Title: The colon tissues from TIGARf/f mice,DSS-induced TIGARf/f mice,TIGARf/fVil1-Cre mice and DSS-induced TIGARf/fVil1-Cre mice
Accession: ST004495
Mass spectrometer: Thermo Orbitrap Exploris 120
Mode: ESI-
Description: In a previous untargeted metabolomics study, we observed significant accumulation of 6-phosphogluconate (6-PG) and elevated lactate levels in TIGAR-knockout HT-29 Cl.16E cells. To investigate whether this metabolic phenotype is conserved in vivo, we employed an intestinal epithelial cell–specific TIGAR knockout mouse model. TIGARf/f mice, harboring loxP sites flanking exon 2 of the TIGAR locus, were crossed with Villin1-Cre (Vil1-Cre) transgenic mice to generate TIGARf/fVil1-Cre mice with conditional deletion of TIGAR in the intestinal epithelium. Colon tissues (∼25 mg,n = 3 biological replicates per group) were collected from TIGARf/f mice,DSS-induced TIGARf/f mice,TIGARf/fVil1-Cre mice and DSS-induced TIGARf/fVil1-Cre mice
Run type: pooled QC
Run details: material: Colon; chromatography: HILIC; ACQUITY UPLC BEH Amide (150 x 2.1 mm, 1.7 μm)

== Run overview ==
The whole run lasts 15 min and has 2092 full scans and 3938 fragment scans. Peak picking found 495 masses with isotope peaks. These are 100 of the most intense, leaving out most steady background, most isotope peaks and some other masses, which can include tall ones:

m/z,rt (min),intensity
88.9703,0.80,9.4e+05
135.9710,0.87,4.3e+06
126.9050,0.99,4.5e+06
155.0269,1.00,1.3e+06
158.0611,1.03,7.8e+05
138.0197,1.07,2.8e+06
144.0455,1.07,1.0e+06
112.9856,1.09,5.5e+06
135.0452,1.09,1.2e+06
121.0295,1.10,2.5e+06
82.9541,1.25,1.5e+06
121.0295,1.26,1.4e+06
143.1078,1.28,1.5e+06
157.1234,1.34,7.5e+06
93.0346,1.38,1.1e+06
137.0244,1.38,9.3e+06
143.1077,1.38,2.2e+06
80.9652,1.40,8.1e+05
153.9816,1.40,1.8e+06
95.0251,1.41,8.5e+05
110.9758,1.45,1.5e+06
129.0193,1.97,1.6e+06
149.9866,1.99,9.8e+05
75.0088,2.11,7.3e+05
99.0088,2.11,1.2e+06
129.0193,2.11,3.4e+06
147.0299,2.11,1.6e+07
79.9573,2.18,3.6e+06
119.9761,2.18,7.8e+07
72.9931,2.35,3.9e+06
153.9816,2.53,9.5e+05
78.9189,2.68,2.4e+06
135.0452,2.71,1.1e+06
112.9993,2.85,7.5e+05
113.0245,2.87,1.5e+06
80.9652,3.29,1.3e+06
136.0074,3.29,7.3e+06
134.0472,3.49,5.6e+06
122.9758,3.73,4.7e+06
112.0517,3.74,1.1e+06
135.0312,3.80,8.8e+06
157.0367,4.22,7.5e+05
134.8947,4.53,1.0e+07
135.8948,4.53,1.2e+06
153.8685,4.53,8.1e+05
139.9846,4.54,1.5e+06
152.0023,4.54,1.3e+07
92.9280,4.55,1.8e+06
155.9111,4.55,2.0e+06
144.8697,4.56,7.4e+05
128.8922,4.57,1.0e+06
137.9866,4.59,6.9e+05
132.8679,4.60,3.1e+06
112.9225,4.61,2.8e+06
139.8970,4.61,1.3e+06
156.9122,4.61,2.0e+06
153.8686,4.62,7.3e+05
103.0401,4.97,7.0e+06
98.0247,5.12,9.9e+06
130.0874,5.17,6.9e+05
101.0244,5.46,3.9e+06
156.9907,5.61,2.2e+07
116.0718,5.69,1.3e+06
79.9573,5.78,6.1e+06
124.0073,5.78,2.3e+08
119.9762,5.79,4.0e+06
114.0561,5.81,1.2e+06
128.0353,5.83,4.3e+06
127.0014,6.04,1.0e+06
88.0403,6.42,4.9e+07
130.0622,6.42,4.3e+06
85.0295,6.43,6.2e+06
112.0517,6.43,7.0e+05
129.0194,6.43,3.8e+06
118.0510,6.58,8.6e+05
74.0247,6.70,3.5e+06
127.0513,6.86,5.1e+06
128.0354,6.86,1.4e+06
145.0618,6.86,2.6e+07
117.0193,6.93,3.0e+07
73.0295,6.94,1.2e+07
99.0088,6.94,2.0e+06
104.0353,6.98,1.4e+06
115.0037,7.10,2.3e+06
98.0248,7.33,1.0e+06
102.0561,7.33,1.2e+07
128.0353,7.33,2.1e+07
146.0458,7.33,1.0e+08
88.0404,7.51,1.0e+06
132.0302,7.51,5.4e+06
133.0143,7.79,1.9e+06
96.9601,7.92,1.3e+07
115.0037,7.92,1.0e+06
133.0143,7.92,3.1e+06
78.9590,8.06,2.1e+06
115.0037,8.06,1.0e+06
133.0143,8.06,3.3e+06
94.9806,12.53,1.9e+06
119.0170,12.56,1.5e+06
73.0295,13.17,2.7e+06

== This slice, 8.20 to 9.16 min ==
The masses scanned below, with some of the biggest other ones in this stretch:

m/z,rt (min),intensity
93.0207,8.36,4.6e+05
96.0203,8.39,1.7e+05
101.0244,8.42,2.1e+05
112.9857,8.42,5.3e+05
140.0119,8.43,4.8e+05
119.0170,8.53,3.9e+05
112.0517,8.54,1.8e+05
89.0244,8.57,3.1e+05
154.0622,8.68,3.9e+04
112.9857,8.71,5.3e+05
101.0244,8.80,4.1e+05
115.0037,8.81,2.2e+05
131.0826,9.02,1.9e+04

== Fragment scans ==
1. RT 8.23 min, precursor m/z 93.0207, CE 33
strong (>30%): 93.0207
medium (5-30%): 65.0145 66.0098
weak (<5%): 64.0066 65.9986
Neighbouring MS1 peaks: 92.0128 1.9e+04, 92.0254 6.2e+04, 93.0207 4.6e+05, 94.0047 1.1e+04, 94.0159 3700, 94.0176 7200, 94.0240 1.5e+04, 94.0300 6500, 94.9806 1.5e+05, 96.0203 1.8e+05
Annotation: C3HN4-; most likely C3H2N4 as [M-H]-. No structure assigned.

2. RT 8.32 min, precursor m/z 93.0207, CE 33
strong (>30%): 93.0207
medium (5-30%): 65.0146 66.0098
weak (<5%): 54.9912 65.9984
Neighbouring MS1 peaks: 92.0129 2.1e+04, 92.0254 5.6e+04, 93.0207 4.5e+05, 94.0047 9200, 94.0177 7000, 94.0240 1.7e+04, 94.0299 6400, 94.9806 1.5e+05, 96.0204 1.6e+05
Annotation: C3HN4-; most likely C3H2N4 as [M-H]-. No structure assigned.

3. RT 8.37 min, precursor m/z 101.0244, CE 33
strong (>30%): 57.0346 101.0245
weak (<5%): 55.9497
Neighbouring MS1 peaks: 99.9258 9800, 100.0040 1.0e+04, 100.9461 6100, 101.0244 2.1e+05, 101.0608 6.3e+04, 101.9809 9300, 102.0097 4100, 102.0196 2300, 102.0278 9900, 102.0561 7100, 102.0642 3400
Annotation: Ion formula C4H5O3-; adduct and structure open. This scan alone may not settle the call. (p = 0.98).
Peaks: 101.0245 precursor | 57.0346 C3H5O- (CO2 lost)

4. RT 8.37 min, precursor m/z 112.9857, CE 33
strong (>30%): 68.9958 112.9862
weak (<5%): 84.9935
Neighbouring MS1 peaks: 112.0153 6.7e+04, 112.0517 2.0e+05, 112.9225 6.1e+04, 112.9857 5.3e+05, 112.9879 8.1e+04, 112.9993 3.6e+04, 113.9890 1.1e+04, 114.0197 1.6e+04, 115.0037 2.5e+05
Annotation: [M-H]- of C2HF3O2; best candidate, uncertain: Trifluoroacetic acid, O=C(O)C(F)(F)F. (p = 0.57).
Structure candidates for C2HF3O2 [M-H]-, most likely first: 0.57 Trifluoroacetic acid, O=C(O)C(F)(F)F | 0.43 something else
Peaks: 112.9862 precursor | 68.9958 CF3- (CO2 lost)

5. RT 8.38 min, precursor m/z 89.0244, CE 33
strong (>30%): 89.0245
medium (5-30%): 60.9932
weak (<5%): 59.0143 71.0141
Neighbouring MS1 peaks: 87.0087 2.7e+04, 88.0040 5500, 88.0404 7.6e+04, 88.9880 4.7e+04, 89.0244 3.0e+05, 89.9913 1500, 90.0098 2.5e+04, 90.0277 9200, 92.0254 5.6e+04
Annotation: C3H5O3-; most likely C3H6O3 as [M-H]-. No structure assigned. (p = 0.87).
Structure candidates for C3H6O3 [M-H]-, most likely first: 0.48 3-hydroxypropionic acid, O=C(O)CCO | 0.14 Dihydroxyacetone, O=C(CO)CO | 0.03 oxetane-2,2-diol, OC1(O)CCO1 | 0.35 something else
Peaks: 89.0245 precursor | 71.0141 C3H3O2- (H2O lost) | 60.9932 CHO3- (C2H4 lost) | 59.0143 C2H3O2- (CH2O lost)

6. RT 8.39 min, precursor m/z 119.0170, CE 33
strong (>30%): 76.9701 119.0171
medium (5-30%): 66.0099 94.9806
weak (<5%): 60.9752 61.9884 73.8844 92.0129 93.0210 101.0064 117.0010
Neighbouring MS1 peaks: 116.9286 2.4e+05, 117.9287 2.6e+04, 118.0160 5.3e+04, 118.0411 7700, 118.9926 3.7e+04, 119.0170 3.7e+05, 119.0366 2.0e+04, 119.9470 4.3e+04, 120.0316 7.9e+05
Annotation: Reads as inorganic or metal-containing ion. (p = 0.80)

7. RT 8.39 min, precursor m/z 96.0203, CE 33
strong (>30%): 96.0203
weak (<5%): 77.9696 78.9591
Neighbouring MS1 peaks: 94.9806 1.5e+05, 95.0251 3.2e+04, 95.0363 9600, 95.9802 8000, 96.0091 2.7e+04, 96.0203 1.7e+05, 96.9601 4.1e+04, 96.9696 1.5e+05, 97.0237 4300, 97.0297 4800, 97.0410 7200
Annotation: Ion formula C3H2N3O-; adduct and structure open. This scan alone may not settle the call.

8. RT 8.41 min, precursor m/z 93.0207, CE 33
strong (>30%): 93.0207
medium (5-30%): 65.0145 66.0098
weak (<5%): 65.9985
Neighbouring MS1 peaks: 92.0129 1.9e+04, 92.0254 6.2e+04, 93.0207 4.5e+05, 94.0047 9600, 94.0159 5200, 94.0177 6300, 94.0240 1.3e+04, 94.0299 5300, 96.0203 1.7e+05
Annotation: C3HN4-; most likely C3H2N4 as [M-H]-. No structure assigned.

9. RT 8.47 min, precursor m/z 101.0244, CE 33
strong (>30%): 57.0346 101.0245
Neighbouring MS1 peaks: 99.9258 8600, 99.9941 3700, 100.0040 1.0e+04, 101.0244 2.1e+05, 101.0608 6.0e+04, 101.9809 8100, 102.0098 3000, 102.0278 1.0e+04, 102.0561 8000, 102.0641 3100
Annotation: Ion formula C4H5O3-; adduct and structure open. This scan alone may not settle the call. (p = 0.98).
Peaks: 101.0245 precursor | 57.0346 C3H5O- (CO2 lost)

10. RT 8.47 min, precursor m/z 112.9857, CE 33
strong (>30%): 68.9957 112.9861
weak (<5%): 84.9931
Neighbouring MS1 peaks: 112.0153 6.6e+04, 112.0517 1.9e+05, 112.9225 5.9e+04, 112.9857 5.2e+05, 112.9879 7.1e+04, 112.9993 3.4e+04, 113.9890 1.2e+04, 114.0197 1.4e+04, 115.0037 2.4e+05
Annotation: [M-H]- of C2HF3O2; best candidate, uncertain: Trifluoroacetic acid, O=C(O)C(F)(F)F. (p = 0.57).
Structure candidates for C2HF3O2 [M-H]-, most likely first: 0.57 Trifluoroacetic acid, O=C(O)C(F)(F)F | 0.43 something else
Peaks: 112.9861 precursor | 68.9957 CF3- (CO2 lost)

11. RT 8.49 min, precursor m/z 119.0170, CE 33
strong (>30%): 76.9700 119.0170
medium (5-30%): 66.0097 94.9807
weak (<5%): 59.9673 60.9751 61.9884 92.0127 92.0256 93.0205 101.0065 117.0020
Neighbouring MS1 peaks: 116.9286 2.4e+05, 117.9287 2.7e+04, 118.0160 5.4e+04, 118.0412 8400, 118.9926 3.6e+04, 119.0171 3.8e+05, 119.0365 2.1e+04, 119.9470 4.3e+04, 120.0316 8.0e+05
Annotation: Reads as inorganic or metal-containing ion. (p = 0.80)

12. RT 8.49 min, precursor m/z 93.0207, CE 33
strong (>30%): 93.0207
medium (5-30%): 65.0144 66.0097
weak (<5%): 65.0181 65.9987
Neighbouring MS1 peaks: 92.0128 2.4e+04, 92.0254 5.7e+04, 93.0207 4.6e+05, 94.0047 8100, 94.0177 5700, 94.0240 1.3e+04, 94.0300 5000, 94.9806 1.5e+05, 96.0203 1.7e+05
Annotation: C3HN4-; most likely C3H2N4 as [M-H]-. No structure assigned.

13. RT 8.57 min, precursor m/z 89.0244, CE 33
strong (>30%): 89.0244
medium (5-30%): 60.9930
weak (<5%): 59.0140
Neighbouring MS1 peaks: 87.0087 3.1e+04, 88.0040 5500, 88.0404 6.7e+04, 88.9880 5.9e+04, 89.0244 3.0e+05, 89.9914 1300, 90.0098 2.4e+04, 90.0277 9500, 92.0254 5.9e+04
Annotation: [M-H]- of C3H6O3; probably Dihydroxyacetone, O=C(CO)CO or a near isomer. (p = 0.72).
Structure candidates for C3H6O3 [M-H]-, most likely first: 0.34 Dihydroxyacetone, O=C(CO)CO | 0.15 Lactic acid, CC(O)C(=O)O | 0.07 3-hydroxypropionic acid, O=C(O)CCO | 0.44 something else
Peaks: 89.0244 precursor | 60.9930 CHO3- (C2H4 lost) | 59.0140 C2H3O2- (CH2O lost)

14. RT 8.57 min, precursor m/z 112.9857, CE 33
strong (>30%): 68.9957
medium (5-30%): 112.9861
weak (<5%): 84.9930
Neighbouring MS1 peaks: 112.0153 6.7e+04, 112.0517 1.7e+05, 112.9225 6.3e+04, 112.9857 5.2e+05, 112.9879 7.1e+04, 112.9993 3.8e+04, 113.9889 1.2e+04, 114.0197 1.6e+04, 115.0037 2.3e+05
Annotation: [M-H]- of C2HF3O2; best candidate, uncertain: Trifluoroacetic acid, O=C(O)C(F)(F)F. (p = 0.57).
Structure candidates for C2HF3O2 [M-H]-, most likely first: 0.57 Trifluoroacetic acid, O=C(O)C(F)(F)F | 0.43 something else
Peaks: 112.9861 precursor | 68.9957 CF3- (CO2 lost)

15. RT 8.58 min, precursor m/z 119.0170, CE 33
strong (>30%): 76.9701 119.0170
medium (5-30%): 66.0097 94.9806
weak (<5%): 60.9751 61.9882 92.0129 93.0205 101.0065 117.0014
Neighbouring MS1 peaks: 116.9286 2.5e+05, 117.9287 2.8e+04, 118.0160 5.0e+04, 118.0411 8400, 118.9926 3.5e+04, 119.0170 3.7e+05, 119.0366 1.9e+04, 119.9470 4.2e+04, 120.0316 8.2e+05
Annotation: Reads as inorganic or metal-containing ion. (p = 0.80)

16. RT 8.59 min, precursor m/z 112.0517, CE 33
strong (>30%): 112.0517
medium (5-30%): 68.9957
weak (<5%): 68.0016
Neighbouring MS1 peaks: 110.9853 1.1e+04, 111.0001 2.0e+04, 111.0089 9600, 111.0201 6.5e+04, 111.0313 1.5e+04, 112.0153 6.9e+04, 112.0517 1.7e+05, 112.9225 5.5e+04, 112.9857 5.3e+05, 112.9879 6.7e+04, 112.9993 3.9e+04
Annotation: Ion formula C4H6N3O-; adduct and structure open. This scan alone may not settle the call.

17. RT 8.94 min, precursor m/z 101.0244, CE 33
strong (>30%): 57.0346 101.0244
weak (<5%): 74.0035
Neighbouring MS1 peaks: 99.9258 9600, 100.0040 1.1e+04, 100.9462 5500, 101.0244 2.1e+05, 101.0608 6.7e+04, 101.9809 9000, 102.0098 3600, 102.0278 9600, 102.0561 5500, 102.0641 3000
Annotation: Ion formula C4H5O3-; adduct and structure open. (p = 1.00).
Peaks: 101.0244 precursor | 57.0346 C3H5O- (CO2 lost)

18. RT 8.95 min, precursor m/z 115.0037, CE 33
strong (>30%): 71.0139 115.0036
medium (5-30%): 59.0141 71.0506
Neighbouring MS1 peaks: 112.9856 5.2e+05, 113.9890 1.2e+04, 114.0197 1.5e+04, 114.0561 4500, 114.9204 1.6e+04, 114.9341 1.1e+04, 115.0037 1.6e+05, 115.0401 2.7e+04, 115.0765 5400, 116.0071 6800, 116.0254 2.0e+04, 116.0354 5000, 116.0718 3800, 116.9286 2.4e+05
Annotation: Ion formula C4H3O4-; adduct and structure open. (p = 1.00).
Peaks: 115.0036 precursor | 71.0139 C3H3O2- (CO2 lost) | 59.0141 C2H3O2- (C2O2 lost)

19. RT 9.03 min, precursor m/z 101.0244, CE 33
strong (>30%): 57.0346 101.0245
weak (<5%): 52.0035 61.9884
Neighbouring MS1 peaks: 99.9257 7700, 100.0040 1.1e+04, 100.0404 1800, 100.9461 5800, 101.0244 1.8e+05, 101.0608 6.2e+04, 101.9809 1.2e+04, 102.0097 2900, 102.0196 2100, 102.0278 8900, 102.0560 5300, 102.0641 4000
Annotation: Ion formula C4H5O3-; adduct and structure open. (p = 1.00).
Peaks: 101.0245 precursor | 57.0346 C3H5O- (CO2 lost)

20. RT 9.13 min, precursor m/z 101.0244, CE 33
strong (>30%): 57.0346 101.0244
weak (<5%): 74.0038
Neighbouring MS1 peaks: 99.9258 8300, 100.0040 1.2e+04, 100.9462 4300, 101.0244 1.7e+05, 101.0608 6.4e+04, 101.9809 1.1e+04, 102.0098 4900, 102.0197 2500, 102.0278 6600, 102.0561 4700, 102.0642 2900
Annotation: Ion formula C4H5O3-; adduct and structure open. (p = 1.00).
Peaks: 101.0244 precursor | 57.0346 C3H5O- (CO2 lost)

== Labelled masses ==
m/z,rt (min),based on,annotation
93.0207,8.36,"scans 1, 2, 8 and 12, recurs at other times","probably C3H2N4 [M-H]- (perhaps background, or a peak's tail)"
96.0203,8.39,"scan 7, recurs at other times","probably C3H2N3O- (perhaps background, or a peak's tail)"
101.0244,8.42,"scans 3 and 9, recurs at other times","probably C4H5O3- (perhaps background, or a peak's tail)"
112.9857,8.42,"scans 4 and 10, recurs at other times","tentatively Trifluoroacetic acid, C2HF3O2 [M-H]-, usually a lab contaminant (perhaps background, or a peak's tail)"
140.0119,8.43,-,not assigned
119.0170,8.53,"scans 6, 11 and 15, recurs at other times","probably an inorganic or metal-containing ion (perhaps background, or a peak's tail)"
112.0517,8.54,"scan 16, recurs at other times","probably C4H6N3O- (perhaps background, or a peak's tail)"
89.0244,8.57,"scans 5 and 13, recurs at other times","likely Dihydroxyacetone or an isomer, C3H6O3 [M-H]- (perhaps background, or a peak's tail)"
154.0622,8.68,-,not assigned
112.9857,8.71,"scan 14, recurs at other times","tentatively Trifluoroacetic acid, C2HF3O2 [M-H]-, usually a lab contaminant (perhaps background, or a peak's tail)"
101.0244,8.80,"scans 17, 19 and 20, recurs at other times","C4H5O3- (perhaps background, or a peak's tail)"
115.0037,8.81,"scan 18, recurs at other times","C4H3O4- (perhaps background, or a peak's tail)"
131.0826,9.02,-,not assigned